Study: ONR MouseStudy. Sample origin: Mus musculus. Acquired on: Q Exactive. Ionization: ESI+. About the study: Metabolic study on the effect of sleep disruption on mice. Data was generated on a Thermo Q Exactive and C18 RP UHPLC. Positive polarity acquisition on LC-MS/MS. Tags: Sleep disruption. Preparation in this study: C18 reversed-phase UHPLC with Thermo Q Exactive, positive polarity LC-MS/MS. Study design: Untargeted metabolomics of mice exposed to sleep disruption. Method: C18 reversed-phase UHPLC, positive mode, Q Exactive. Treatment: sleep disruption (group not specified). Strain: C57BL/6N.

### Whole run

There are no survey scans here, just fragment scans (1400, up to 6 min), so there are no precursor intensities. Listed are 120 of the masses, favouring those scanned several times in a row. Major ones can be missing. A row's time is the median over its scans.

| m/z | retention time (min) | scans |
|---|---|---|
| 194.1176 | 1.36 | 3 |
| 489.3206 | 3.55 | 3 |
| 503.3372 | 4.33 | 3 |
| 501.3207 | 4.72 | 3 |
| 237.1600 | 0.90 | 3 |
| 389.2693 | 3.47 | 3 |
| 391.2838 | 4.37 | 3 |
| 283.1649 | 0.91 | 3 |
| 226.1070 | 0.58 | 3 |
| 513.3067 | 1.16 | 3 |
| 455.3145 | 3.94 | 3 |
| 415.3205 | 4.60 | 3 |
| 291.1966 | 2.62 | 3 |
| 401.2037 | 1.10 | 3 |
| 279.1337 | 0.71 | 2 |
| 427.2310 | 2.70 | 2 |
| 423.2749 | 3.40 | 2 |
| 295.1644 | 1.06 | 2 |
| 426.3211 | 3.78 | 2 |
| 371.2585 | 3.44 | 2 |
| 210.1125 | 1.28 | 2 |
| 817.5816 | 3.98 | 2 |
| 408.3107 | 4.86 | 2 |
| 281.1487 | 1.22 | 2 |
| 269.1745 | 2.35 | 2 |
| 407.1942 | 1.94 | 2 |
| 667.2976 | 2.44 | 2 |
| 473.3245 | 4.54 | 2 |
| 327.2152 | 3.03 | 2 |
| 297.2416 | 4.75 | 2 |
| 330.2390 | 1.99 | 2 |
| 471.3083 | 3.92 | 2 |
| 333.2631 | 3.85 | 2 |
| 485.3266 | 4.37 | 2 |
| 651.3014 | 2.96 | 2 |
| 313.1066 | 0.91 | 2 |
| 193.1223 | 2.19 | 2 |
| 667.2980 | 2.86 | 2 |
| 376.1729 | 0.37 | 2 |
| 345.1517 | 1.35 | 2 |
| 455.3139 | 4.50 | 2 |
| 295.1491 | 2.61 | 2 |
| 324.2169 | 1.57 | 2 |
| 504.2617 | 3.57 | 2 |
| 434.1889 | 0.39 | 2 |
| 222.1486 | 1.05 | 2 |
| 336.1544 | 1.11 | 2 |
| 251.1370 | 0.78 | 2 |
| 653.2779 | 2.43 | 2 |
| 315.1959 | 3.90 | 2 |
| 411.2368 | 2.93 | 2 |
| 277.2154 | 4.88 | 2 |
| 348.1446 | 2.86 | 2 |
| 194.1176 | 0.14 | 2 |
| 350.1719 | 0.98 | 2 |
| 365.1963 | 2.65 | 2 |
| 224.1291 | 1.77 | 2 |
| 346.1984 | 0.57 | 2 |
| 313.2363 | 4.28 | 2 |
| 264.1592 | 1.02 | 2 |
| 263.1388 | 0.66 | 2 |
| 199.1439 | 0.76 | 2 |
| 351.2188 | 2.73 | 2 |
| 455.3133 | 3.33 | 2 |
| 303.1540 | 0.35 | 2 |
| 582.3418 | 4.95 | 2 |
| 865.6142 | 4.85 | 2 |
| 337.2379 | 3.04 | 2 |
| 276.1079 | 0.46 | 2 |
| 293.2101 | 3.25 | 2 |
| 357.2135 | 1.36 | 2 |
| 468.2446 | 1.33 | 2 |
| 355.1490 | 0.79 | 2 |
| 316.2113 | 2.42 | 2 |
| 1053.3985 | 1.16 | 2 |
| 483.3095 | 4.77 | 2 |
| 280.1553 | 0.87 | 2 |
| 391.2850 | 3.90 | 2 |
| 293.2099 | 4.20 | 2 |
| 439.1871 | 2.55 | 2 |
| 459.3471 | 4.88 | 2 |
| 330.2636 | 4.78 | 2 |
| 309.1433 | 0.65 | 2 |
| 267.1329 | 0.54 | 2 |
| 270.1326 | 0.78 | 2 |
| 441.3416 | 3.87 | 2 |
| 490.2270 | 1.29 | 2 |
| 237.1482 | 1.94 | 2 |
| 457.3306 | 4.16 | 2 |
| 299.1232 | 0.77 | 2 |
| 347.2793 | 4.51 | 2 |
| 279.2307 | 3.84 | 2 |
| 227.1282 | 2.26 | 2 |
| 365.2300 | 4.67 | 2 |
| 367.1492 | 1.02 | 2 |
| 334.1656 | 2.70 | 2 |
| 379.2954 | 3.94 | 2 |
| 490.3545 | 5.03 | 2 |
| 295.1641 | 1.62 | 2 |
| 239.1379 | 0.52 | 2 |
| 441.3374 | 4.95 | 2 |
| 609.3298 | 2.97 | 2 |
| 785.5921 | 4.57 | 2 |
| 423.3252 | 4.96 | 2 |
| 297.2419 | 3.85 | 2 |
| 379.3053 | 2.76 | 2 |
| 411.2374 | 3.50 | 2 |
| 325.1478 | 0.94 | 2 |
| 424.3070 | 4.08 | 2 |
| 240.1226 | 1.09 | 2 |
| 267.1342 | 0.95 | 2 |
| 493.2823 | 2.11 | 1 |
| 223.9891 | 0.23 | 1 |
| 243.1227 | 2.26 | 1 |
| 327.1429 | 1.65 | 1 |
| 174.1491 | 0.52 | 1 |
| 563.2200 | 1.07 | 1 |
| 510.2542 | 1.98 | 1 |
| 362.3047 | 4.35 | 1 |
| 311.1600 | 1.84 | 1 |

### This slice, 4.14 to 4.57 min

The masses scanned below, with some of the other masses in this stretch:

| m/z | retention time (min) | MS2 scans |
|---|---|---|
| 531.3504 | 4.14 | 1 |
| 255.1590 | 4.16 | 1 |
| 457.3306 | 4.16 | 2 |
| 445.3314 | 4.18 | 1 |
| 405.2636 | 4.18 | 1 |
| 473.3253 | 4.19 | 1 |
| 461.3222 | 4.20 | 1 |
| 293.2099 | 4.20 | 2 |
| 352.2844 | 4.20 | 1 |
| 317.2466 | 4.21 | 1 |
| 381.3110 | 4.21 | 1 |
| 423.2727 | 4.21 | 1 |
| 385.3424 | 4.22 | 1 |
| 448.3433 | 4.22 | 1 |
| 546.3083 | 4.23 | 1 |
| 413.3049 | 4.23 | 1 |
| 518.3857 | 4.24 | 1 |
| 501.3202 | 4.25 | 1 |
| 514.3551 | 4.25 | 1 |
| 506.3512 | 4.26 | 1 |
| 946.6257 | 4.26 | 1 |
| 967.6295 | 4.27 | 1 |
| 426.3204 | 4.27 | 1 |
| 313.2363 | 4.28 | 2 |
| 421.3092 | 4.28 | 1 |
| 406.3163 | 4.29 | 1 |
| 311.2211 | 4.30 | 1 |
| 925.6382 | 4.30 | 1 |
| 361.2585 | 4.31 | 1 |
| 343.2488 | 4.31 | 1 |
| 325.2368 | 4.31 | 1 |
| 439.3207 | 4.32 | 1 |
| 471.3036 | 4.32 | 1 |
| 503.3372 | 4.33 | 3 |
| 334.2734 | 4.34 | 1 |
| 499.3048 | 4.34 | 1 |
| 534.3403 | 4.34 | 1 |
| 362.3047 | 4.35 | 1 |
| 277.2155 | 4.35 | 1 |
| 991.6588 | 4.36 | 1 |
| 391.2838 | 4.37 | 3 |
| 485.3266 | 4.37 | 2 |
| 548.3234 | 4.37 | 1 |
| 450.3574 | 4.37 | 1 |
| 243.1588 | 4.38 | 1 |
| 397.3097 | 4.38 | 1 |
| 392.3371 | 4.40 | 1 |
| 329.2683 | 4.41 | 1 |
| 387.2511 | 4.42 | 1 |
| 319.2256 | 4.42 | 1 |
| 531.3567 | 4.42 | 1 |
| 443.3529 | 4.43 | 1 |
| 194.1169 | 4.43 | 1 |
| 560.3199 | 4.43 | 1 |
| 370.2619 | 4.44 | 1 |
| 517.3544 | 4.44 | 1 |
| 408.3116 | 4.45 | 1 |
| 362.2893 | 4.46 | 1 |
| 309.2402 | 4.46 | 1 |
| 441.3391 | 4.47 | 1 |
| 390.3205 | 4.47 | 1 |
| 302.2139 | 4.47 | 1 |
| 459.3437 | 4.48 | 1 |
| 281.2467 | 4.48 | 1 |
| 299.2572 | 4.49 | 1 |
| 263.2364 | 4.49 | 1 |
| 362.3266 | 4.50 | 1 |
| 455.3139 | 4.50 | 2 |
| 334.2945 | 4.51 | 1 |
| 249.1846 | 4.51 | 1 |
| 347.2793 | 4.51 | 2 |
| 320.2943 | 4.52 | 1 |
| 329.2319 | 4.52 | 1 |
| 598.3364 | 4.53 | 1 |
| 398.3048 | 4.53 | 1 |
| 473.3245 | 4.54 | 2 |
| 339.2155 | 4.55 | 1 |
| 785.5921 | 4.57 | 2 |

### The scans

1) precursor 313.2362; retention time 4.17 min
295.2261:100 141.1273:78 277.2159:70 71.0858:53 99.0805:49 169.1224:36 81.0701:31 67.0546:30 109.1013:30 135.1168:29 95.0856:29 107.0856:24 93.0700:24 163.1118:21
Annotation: Level 3: related to FA 18:2;O, with +O (+15.9949 Da). Likely C18H32O4, observed as [M+H]+. Probably an extra oxygen (hydroxylated or oxidized form); the site is not known. The formula is firmer than the structure.
Peak formulas, by exact mass:
  m/z 295.2261 C18H31O3+ (loss of H2O)
  m/z 277.2159 C18H29O2+ (loss of 2 H2O)
  m/z 169.1224 C10H17O2+
  m/z 163.1118 C11H15O+
  m/z 135.1168 C10H15+
  m/z 109.1013 C8H13+
  m/z 107.0856 C8H11+
  m/z 99.0805 C6H11O+
  m/z 95.0856 C7H11+
  m/z 93.0700 C7H9+
  m/z 81.0701 C6H9+
  m/z 71.0858 C5H11+
  m/z 67.0546 C5H7+

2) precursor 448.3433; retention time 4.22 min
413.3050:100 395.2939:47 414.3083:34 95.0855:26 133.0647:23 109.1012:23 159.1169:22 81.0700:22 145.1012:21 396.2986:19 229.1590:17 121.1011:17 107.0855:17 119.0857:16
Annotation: [M+NH4]+ of C27H42O4; a weak lead is CC(CCCC(C)C1CCC2C3C(O)CC4=CC(=O)CCC4(C)C3CCC12C)C(=O)O or something close to it. Estimated probability 0.58. Class: Steroids and steroid derivatives.
Possible structures for C27H42O4 [M+NH4]+ (probability):
  CC(CCCC(C)C1CCC2C3C(O)CC4=CC(=O)CCC4(C)C3CCC12C)C(=O)O (0.28)
  other (0.72)
Peak formulas, by exact mass:
  m/z 413.3050 C27H41O3+ (loss of H2O + NH3)
  m/z 395.2939 C27H39O2+ (loss of 2 H2O + NH3)
  m/z 229.1590 C16H21O+
  m/z 159.1169 C12H15+
  m/z 145.1012 C11H13+
  m/z 133.0647 C9H9O+
  m/z 119.0857 C9H11+
  m/z 109.1012 C8H13+
  m/z 107.0855 C8H11+
  m/z 95.0855 C7H11+
  m/z 81.0700 C6H9+

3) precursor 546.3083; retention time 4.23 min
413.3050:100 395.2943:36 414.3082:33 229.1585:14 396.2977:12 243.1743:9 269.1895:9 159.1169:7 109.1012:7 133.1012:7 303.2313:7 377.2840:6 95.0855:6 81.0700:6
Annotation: Ion formula probably C27H48NO8S+.

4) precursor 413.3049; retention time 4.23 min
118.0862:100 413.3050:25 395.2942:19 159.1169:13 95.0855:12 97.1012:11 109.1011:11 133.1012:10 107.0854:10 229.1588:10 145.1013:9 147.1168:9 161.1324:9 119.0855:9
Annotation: Comes out with scan 2, and the two masses fit one molecule, C27H42O4, as [M+NH4]+ there and [M+H-H2O]+ here. So this ion is probably C27H41O3+.

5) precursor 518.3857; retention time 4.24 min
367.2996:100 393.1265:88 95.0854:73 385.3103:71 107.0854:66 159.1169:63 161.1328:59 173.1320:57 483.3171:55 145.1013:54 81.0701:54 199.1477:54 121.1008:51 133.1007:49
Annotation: Ion formula probably C31H52NO5+. This ion alone may not settle the call. Estimated probability 0.71.
Peak formulas, by exact mass:
  m/z 385.3103 C26H41O2+
  m/z 367.2996 C26H39O+
  m/z 199.1477 C15H19+
  m/z 173.1320 C13H17+
  m/z 161.1328 C12H17+
  m/z 159.1169 C12H15+
  m/z 145.1013 C11H13+
  m/z 107.0854 C8H11+
  m/z 95.0854 C7H11+
  m/z 81.0701 C6H9+

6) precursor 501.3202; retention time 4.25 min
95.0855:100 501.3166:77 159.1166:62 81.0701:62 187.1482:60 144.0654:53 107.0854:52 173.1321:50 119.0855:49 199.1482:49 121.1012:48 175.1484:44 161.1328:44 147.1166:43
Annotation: By mass alone: 173.1321 C13H17+, 161.1328 C12H17+, 159.1166 C12H15+, 147.1166 C11H15+, 144.0654 C6H10NO3+, 119.0855 C9H11+, 107.0854 C8H11+, 95.0855 C7H11+, 81.0701 C6H9+. No formula scored well. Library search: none.

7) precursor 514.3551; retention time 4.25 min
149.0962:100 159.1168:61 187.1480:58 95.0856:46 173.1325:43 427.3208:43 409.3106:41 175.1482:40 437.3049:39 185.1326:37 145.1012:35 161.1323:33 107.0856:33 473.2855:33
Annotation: By mass alone: 173.1325 C13H17+, 161.1323 C12H17+, 159.1168 C12H15+, 145.1012 C11H13+, 107.0856 C8H11+, 95.0856 C7H11+. Tentative formulas, best first: C31H48NO5+ 0.14. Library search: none.

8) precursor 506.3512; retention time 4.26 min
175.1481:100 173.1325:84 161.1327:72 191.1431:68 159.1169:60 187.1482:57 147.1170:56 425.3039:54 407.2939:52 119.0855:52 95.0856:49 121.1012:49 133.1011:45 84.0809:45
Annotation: By mass alone: 173.1325 C13H17+, 161.1327 C12H17+, 159.1169 C12H15+, 147.1170 C11H15+, 119.0855 C9H11+, 95.0856 C7H11+, 84.0809 C5H10N+. No formula scored well. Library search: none.

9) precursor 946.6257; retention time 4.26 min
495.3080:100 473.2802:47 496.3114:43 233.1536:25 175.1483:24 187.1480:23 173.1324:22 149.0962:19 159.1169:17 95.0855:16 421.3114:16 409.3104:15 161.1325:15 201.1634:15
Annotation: By mass alone: 173.1324 C13H17+, 161.1325 C12H17+, 159.1169 C12H15+, 95.0855 C7H11+. No formula scored well. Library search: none.

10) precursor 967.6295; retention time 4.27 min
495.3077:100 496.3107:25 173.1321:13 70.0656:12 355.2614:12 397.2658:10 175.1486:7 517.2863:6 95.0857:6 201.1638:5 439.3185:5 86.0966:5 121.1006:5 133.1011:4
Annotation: By mass alone: 173.1321 C13H17+, 95.0857 C7H11+, 86.0966 C5H12N+, 70.0656 C4H8N+. No formula scored well. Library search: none.

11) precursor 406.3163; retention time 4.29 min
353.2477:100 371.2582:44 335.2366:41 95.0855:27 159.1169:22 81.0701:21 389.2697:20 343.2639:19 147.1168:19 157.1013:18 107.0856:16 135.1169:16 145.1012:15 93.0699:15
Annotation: Ion formula probably C21H44NO6+. This ion alone may not settle the call. Estimated probability 0.50.
Peak formulas, by exact mass:
  m/z 159.1169 C12H15+
  m/z 157.1013 C12H13+
  m/z 147.1168 C11H15+
  m/z 145.1012 C11H13+
  m/z 135.1169 C10H15+
  m/z 107.0856 C8H11+
  m/z 95.0855 C7H11+
  m/z 93.0699 C7H9+
  m/z 81.0701 C6H9+

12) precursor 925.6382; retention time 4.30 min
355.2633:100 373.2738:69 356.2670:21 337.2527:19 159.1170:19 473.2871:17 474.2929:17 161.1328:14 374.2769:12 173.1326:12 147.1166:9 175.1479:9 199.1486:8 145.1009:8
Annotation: By mass alone: 173.1326 C13H17+, 161.1328 C12H17+, 159.1170 C12H15+, 147.1166 C11H15+, 145.1009 C11H13+. No formula scored well. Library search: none.

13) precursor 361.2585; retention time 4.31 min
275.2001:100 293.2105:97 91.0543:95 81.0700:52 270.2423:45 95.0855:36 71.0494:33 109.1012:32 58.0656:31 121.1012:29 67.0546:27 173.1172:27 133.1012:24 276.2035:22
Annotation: A weak lead: FA 18:1;O4 methyl ester, C19H36O6, [M+H]+. Estimated probability 0.58.
Peak formulas, by exact mass:
  m/z 293.2105 C18H29O3+
  m/z 275.2001 C18H27O2+
  m/z 173.1172 C9H17O3+
  m/z 109.1012 C8H13+
  m/z 95.0855 C7H11+
  m/z 91.0543 C7H7+
  m/z 81.0700 C6H9+
  m/z 71.0494 C4H7O+
  m/z 67.0546 C5H7+

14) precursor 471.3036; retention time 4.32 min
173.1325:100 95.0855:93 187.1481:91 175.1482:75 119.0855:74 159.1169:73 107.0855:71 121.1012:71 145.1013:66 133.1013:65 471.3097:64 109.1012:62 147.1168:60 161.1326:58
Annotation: By mass alone: 173.1325 C13H17+, 161.1326 C12H17+, 159.1169 C12H15+, 147.1168 C11H15+, 145.1013 C11H13+, 119.0855 C9H11+, 109.1012 C8H13+, 107.0855 C8H11+, 95.0855 C7H11+. Tentative formulas, best first: C24H43N2O7+ 0.12; C28H43N2O2S+ 0.10; C29H44O3P+ 0.09. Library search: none.

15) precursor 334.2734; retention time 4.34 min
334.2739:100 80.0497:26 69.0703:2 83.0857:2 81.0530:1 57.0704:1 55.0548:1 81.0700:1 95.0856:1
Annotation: Likely 16-pyridin-1-ium-1-ylhexadecanoic acid, O=C(O)CCCCCCCCCCCCCCC[n+]1ccccc1 or a close isomer (C21H36NO2, [M]+). Estimated probability 0.72.
Peak formulas, by exact mass:
  m/z 334.2739 C21H36NO2+ precursor
  m/z 95.0856 C7H11+
  m/z 83.0857 C6H11+
  m/z 81.0700 C6H9+
  m/z 80.0497 C5H6N+
  m/z 69.0703 C5H9+
  m/z 57.0704 C4H9+
  m/z 55.0548 C4H7+

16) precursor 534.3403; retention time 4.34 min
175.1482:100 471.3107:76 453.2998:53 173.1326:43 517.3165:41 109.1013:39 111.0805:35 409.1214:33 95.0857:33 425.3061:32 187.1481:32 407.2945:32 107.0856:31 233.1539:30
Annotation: Ion C30H48NO7+, likely [M+NH4]+ of C30H44O7; structure open. Estimated probability 0.73.
Peak formulas, by exact mass:
  m/z 517.3165 C30H45O7+ (loss of NH3)
  m/z 471.3107 C29H43O5+ (loss of CH5NO2)
  m/z 453.2998 C29H41O4+
  m/z 425.3061 C28H41O3+
  m/z 407.2945 C28H39O2+
  m/z 233.1539 C15H21O2+
  m/z 187.1481 C14H19+
  m/z 175.1482 C13H19+
  m/z 173.1326 C13H17+
  m/z 111.0805 C7H11O+
  m/z 109.1013 C8H13+
  m/z 107.0856 C8H11+
  m/z 95.0857 C7H11+

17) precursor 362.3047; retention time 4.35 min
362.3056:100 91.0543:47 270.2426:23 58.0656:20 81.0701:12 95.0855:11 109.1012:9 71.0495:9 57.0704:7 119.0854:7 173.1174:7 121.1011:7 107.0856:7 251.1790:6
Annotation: Likely C[N+](C)(CCCCCCCCCCCCCC(=O)O)Cc1ccccc1 or a close isomer (C23H40NO2, [M]+). Estimated probability 0.74. Class: Benzene and substituted derivatives.
Peak formulas, by exact mass:
  m/z 362.3056 C23H40NO2+ precursor
  m/z 270.2426 C16H32NO2+ (loss of C7H8)
  m/z 119.0854 C9H11+
  m/z 109.1012 C8H13+
  m/z 107.0856 C8H11+
  m/z 95.0855 C7H11+
  m/z 91.0543 C7H7+
  m/z 81.0701 C6H9+
  m/z 71.0495 C4H7O+
  m/z 58.0656 C3H8N+
  m/z 57.0704 C4H9+

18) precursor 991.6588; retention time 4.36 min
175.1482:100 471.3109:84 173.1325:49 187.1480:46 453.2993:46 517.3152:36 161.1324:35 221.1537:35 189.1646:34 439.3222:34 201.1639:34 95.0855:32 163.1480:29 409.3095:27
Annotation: By mass alone: 173.1325 C13H17+, 163.1480 C12H19+, 161.1324 C12H17+, 95.0855 C7H11+. No formula scored well. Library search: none.

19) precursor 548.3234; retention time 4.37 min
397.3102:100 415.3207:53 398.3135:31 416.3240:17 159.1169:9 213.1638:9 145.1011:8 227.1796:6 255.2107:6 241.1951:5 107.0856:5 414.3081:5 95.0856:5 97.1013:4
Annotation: Ion C27H50NO8S+, likely [M+NH4]+ of C27H46O8S; structure open.

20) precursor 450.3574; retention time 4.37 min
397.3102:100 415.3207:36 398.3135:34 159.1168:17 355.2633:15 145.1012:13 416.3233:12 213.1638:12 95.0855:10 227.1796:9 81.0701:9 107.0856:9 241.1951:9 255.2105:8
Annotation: Ion C27H48NO4+, likely [M+NH4]+ of C27H44O4; structure open. Estimated probability 0.90. Class: Steroids and steroid derivatives.
Possible structures for C27H44O4 [M+NH4]+ (probability):
  3beta,7alpha-Dihydroxy-5-cholestenoate, CC(CCCC(C)C1CCC2C3C(O)C=C4CC(O)CCC4(C)C3CCC12C)C(=O)O (0.17)
  CC(CCCC(C)C1CCC2C3=CCC4CC(O)CCC4(C)C3CC(O)C21C)C(=O)O (in silico) (0.03)
  other (0.80)
Peak formulas, by exact mass:
  m/z 415.3207 C27H43O3+ (loss of H2O + NH3)
  m/z 397.3102 C27H41O2+ (loss of 2 H2O + NH3)
  m/z 355.2633 C24H35O2+
  m/z 241.1951 C18H25+
  m/z 227.1796 C17H23+
  m/z 213.1638 C16H21+
  m/z 159.1168 C12H15+
  m/z 145.1012 C11H13+
  m/z 107.0856 C8H11+
  m/z 95.0855 C7H11+
  m/z 81.0701 C6H9+

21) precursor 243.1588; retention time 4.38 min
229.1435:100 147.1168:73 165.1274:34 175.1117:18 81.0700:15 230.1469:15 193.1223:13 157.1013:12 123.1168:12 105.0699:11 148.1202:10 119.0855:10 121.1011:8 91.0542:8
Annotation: A weak lead: FA 12:2;O2 methyl ester, C13H22O4, [M+H]+. Estimated probability 0.54.
Peak formulas, by exact mass:
  m/z 229.1435 C12H21O4+ (loss of CH2)
  m/z 193.1223 C12H17O2+
  m/z 175.1117 C12H15O+
  m/z 165.1274 C11H17O+ (loss of C2H6O3)
  m/z 157.1013 C12H13+
  m/z 147.1168 C11H15+
  m/z 123.1168 C9H15+
  m/z 119.0855 C9H11+
  m/z 105.0699 C8H9+
  m/z 91.0542 C7H7+
  m/z 81.0700 C6H9+

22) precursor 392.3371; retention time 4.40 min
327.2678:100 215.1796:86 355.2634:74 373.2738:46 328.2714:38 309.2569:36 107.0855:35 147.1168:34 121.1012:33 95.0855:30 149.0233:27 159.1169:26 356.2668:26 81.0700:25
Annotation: By mass alone: 159.1169 C12H15+, 147.1168 C11H15+, 107.0855 C8H11+, 95.0855 C7H11+, 81.0700 C6H9+. No formula scored well. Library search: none.

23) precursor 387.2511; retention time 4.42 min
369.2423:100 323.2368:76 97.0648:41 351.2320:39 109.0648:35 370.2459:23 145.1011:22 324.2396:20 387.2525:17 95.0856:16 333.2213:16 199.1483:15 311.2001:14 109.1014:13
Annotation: [M+H]+ of C24H34O4; a weak lead is 3,12-Dioxochol-4-en-24-oic Acid, CC(CCC(=O)O)C1CCC2C3CCC4=CC(=O)CCC4(C)C3CC(=O)C12C or something close to it. Estimated probability 0.50. Class: Steroids and steroid derivatives.
Possible structures for C24H34O4 [M+H]+ (probability):
  3,12-Dioxochol-4-en-24-oic Acid, CC(CCC(=O)O)C1CCC2C3CCC4=CC(=O)CCC4(C)C3CC(=O)C12C (0.40)
  CC12CCC(=O)C=C1CCC1C2CCC2(C)C1C1CCC1C2(O)CCC(=O)O (0.03)
  other (0.57)
Peak formulas, by exact mass:
  m/z 387.2525 C24H35O4+ precursor
  m/z 369.2423 C24H33O3+ (loss of H2O)
  m/z 351.2320 C24H31O2+ (loss of 2 H2O)
  m/z 333.2213 C24H29O+ (loss of 3 H2O)
  m/z 323.2368 C23H31O+ (loss of CH2O2 + H2O)
  m/z 311.2001 C21H27O2+ (loss of C3H8O2)
  m/z 199.1483 C15H19+
  m/z 145.1011 C11H13+
  m/z 109.1014 C8H13+
  m/z 109.0648 C7H9O+
  m/z 97.0648 C6H9O+
  m/z 95.0856 C7H11+

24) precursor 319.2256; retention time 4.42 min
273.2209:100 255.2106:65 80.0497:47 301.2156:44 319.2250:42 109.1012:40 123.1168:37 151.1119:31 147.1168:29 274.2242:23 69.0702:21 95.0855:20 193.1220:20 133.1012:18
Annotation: Ion C20H31O3+, likely [M+H]+ of C20H30O3; structure open. Estimated probability 0.81. Class: Prenol lipids.
Possible structures (probability):
  Isosteviol, CC12CCC3C(CCC4C(C)(C(=O)O)CCCC34C)(CC1=O)C2 as [M+H]+ (0.12)
  Steviol, C=C1CC23CCC4C(C)(C(=O)O)CCCC4(C)C2CCC1(O)C3 as [M+H]+ (0.09)
  C=C1CCC2C(C)(C(=O)O)CCCC2(C)C1CCC(=CCO)CO as [M+H-H2O]+ (0.07)
  CC(C)C1=CC2(O)CCC3C(C)(C)CCCC34C(=O)OC24CC1 as [M+H]+ (0.05)
  other (0.67)
Peak formulas, by exact mass:
  m/z 319.2250 C20H31O3+ precursor
  m/z 301.2156 C20H29O2+ (loss of H2O)
  m/z 273.2209 C19H29O+ (loss of CH2O2)
  m/z 255.2106 C19H27+ (loss of CH2O2 + H2O)
  m/z 193.1220 C12H17O2+
  m/z 151.1119 C10H15O+
  m/z 147.1168 C11H15+
  m/z 123.1168 C9H15+
  m/z 109.1012 C8H13+
  m/z 95.0855 C7H11+
  m/z 69.0702 C5H9+

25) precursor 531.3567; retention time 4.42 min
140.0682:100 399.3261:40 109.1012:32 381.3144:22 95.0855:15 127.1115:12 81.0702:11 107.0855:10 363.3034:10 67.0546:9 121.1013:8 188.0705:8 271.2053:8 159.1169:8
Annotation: By mass alone: 159.1169 C12H15+, 109.1012 C8H13+, 107.0855 C8H11+, 95.0855 C7H11+, 81.0702 C6H9+, 67.0546 C5H7+. No formula scored well. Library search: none.

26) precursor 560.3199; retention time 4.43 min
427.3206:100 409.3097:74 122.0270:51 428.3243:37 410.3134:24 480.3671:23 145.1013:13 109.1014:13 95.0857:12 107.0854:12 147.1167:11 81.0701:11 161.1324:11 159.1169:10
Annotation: Ion formula C28H50NO8S+; adduct and structure open.

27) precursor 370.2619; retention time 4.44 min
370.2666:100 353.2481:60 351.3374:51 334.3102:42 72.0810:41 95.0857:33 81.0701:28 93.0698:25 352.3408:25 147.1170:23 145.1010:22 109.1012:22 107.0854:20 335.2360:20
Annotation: By mass alone: 147.1170 C11H15+, 145.1010 C11H13+, 109.1012 C8H13+, 107.0854 C8H11+, 95.0857 C7H11+, 93.0698 C7H9+, 81.0701 C6H9+, 72.0810 C4H10N+. No formula scored well. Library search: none.

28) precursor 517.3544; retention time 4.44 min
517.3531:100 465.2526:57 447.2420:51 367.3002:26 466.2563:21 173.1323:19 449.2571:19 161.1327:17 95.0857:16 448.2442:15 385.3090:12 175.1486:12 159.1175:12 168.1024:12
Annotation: Ion formula probably C31H49O6+. A better scan would help confirm this. Estimated probability 0.68.
Peak formulas, by exact mass:
  m/z 517.3531 C31H49O6+ precursor
  m/z 385.3090 C26H41O2+
  m/z 367.3002 C26H39O+
  m/z 175.1486 C13H19+
  m/z 173.1323 C13H17+
  m/z 161.1327 C12H17+
  m/z 159.1175 C12H15+
  m/z 95.0857 C7H11+

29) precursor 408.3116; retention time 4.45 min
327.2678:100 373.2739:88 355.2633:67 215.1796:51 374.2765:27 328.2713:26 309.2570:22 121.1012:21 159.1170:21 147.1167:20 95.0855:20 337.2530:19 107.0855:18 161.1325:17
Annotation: Tentatively 12-Ketolithocholic acid, CC(CCC(=O)O)C1CCC2C3CCC4CC(O)CCC4(C)C3CC(=O)C12C (C24H38O4, [M+NH4]+). Estimated probability 0.55. Class: Steroids and steroid derivatives.
Possible structures for C24H38O4 [M+NH4]+ (probability):
  12-Ketolithocholic acid, CC(CCC(=O)O)C1CCC2C3CCC4CC(O)CCC4(C)C3CC(=O)C12C (0.55)
  7beta-Hydroxy-12-oxo-5beta-cholan-24-oic Acid, CC(CCC(=O)O)C1CCC2C3C(O)CC4CCCCC4(C)C3CC(=O)C12C (0.07)
  3a,7k-chenodeoxy-cholic-acid, CC(CCC(=O)O)C1CCC2C3C(=O)CC4CC(O)CCC4(C)C3CCC12C (0.06)
  other (0.32)
Peak formulas, by exact mass:
  m/z 373.2739 C24H37O3+ (loss of H2O + NH3)
  m/z 355.2633 C24H35O2+ (loss of 2 H2O + NH3)
  m/z 337.2530 C24H33O+
  m/z 327.2678 C23H35O+
  m/z 309.2570 C23H33+
  m/z 215.1796 C16H23+
  m/z 161.1325 C12H17+
  m/z 159.1170 C12H15+
  m/z 147.1167 C11H15+
  m/z 107.0855 C8H11+
  m/z 95.0855 C7H11+

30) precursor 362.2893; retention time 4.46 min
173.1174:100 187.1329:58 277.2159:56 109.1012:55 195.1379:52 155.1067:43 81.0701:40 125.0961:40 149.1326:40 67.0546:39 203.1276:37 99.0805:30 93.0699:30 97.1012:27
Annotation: Ion C19H40NO5+, likely [M+NH4]+ of C19H36O5; structure open. Estimated probability 0.98. Class: Fatty Acyls.
Peak formulas, by exact mass:
  m/z 277.2159 C18H29O2+
  m/z 203.1276 C10H19O4+
  m/z 195.1379 C12H19O2+
  m/z 187.1329 C10H19O3+
  m/z 173.1174 C9H17O3+
  m/z 155.1067 C9H15O2+
  m/z 149.1326 C11H17+
  m/z 125.0961 C8H13O+
  m/z 109.1012 C8H13+
  m/z 99.0805 C6H11O+
  m/z 97.1012 C7H13+
  m/z 93.0699 C7H9+
  m/z 81.0701 C6H9+
  m/z 67.0546 C5H7+

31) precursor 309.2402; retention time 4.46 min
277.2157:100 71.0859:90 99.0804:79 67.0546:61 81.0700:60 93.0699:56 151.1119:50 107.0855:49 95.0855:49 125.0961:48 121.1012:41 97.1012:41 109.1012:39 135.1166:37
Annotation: Appears at about the same time as scan 30, and together they fit one molecule, C19H36O5, as [M+NH4]+ there and [M+H-2H2O]+ here. From this scan alone: A weak lead: FA 18:3;O methyl ester, C19H32O3, [M+H]+. Estimated probability 0.62.
Peak formulas, by exact mass:
  m/z 277.2157 C18H29O2+ (loss of CH4O)
  m/z 151.1119 C10H15O+
  m/z 135.1166 C10H15+
  m/z 125.0961 C8H13O+
  m/z 109.1012 C8H13+
  m/z 107.0855 C8H11+
  m/z 99.0804 C6H11O+
  m/z 97.1012 C7H13+
  m/z 95.0855 C7H11+
  m/z 93.0699 C7H9+
  m/z 81.0700 C6H9+
  m/z 71.0859 C5H11+
  m/z 67.0546 C5H7+

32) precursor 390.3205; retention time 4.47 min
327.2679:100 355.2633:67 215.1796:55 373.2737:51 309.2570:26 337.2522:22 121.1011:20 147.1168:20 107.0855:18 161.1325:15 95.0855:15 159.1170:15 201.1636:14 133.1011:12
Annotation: Ion formula C21H44NO5+; adduct and structure open. A better scan would help confirm this. Some main peaks are unassigned, so the spectrum may be mixed.

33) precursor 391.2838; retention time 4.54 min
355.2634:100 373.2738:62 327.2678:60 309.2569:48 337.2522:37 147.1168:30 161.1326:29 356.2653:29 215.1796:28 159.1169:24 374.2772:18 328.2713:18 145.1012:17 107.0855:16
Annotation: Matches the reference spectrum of 12-Ketolithocholic acid. Formula C24H38O4, ion [M+H]+, structure CC(CCC(=O)O)C1CCC2C3CCC4CC(O)CCC4(C)C3CC(=O)C12C. Compound class: Lipids and lipid-like molecules / Steroids and steroid derivatives.
Peak formulas, by exact mass:
  m/z 373.2738 C24H37O3+ (loss of H2O)
  m/z 355.2634 C24H35O2+ (loss of 2 H2O)
  m/z 337.2522 C24H33O+ (loss of 3 H2O)
  m/z 327.2678 C23H35O+ (loss of CH2O2 + H2O)
  m/z 309.2569 C23H33+
  m/z 215.1796 C16H23+
  m/z 161.1326 C12H17+
  m/z 159.1169 C12H15+
  m/z 147.1168 C11H15+
  m/z 145.1012 C11H13+
  m/z 107.0855 C8H11+

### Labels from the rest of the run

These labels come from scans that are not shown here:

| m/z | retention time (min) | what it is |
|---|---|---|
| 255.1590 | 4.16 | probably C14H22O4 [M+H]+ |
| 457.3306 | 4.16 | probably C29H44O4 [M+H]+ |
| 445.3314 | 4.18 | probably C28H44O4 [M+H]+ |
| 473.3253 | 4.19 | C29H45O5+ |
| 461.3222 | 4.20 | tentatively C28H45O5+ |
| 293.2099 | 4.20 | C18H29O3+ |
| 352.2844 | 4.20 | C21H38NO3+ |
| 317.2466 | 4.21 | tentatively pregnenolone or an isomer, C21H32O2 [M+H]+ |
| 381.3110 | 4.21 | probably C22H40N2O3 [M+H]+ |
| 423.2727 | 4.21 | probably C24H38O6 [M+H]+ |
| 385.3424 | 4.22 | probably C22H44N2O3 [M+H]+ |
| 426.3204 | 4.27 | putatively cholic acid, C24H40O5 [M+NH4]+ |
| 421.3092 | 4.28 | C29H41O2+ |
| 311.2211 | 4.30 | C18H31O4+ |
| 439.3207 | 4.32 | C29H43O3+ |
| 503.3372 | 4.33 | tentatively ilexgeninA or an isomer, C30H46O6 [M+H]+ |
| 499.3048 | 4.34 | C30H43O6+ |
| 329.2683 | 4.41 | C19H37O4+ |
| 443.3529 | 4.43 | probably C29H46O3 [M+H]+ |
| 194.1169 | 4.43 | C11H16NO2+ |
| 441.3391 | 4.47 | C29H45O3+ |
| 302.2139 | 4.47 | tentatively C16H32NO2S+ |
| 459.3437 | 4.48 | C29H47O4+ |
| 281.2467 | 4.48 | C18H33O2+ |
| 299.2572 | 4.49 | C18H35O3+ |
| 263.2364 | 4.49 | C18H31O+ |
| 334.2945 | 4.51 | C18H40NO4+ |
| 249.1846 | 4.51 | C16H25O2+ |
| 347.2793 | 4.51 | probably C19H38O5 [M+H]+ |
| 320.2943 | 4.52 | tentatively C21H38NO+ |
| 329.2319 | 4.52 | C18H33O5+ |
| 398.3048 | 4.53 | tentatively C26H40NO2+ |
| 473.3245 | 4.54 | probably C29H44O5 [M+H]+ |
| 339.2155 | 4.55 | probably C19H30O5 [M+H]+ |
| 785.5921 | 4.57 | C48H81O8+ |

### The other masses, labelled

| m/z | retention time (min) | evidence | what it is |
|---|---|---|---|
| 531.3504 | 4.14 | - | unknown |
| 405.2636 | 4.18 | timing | probably [M+H-H2O]+ of the molecule that gives 423.2727 (C24H38O6) |
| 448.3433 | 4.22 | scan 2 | tentatively CC(CCCC(C)C1CCC2C3C(O)CC4=CC(=O)CCC4(C)C3CCC12C)C(=O)O or an isomer, C27H42O4 [M+NH4]+ |
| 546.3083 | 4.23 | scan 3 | tentatively C27H48NO8S+ |
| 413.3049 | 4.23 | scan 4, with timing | probably [M+H-H2O]+ of the molecule that gives 448.3433 (C27H42O4) |
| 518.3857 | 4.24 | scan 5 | tentatively C31H52NO5+ |
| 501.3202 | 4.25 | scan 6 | unknown |
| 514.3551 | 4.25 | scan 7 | unknown |
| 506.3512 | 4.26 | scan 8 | unknown |
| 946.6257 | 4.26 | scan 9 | unknown |
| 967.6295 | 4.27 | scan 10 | unknown |
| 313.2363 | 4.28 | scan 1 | probably C18H32O4 [M+H]+ |
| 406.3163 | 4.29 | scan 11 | tentatively C21H44NO6+ |
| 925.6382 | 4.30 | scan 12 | unknown |
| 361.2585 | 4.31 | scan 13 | tentatively FA 18:1;O4 methyl ester, C19H36O6 [M+H]+ |
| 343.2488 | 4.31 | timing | probably [M+H-H2O]+ of the molecule that gives 361.2585 (tentatively FA 18:1;O4 methyl ester) |
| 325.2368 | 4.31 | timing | probably [M+H-2H2O]+ of the molecule that gives 361.2585 (tentatively FA 18:1;O4 methyl ester) |
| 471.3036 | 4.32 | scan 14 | unknown |
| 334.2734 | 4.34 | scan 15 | likely 16-pyridin-1-ium-1-ylhexadecanoic acid or an isomer, C21H36NO2 [M]+ |
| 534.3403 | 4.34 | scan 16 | probably C30H44O7 [M+NH4]+ |
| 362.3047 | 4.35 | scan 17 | likely C[N+](C)(CCCCCCCCCCCCCC(=O)O)Cc1ccccc1 or an isomer, C23H40NO2 [M]+ |
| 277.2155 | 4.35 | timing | probably [M+H-2H2O]+ of the molecule that gives 313.2363 (C18H32O4) |
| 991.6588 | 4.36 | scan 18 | unknown |
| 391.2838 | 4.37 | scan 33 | putatively 12-Ketolithocholic acid, C24H38O4 [M+H]+ |
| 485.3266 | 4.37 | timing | probably [M+H-H2O]+ of the molecule that gives 503.3372 (tentatively ilexgeninA or an isomer) |
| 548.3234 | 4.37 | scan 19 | probably C27H46O8S [M+NH4]+ |
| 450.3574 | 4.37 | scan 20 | probably C27H44O4 [M+NH4]+ |
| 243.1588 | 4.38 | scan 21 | tentatively FA 12:2;O2 methyl ester, C13H22O4 [M+H]+ |
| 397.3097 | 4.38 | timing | probably [M+H-2H2O]+ of the molecule that gives 450.3574 (C27H44O4) |
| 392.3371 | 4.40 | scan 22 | unknown |
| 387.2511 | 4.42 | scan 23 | tentatively 3,12-Dioxochol-4-en-24-oic Acid or an isomer, C24H34O4 [M+H]+ |
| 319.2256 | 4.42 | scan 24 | probably C20H30O3 [M+H]+ |
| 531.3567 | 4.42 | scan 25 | unknown |
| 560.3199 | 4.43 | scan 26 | probably C28H50NO8S+ |
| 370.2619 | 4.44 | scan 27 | unknown |
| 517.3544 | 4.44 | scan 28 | tentatively C31H49O6+ |
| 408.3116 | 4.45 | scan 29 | tentatively 12-Ketolithocholic acid, C24H38O4 [M+NH4]+ |
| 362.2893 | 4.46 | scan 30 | probably C19H36O5 [M+NH4]+ |
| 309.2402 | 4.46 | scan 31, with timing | tentatively FA 18:3;O methyl ester, C19H32O3 [M+H]+, though it may just be [M+H-2H2O]+ of the molecule that gives 362.2893 (C19H36O5) |
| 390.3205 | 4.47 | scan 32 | probably C21H44NO5+ (the spectrum may be mixed) |
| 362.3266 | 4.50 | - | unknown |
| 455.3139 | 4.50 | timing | probably [M+H-H2O]+ of the molecule that gives 473.3245 (C29H44O5) |
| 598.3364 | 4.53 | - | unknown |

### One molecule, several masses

- At 4.21 min, 2 masses probably come from one molecule, C24H38O6: 423.2727 [M+H]+ and 405.2636 [M+H-H2O]+.
- At 4.22 min, 2 masses probably come from one molecule, tentatively CC(CCCC(C)C1CCC2C3C(O)CC4=CC(=O)CCC4(C)C3CCC12C)C(=O)O or an isomer (C27H42O4): 448.3433 [M+NH4]+ and 413.3049 [M+H-H2O]+.
- At 4.28 min, 2 masses probably come from one molecule, C18H32O4: 313.2363 [M+H]+ and 277.2155 [M+H-2H2O]+.
- At 4.31 min, 3 masses probably come from one molecule, tentatively FA 18:1;O4 methyl ester (C19H36O6): 361.2585 [M+H]+, 343.2488 [M+H-H2O]+ and 325.2368 [M+H-2H2O]+.
- At 4.33 min, 2 masses probably come from one molecule, tentatively ilexgeninA or an isomer (C30H46O6): 503.3372 [M+H]+ and 485.3266 [M+H-H2O]+.
- At 4.37 min, 2 masses probably come from one molecule, C27H44O4: 450.3574 [M+NH4]+ and 397.3097 [M+H-2H2O]+.
- At 4.54 min, 2 masses probably come from one molecule, C29H44O5: 473.3245 [M+H]+ and 455.3139 [M+H-H2O]+.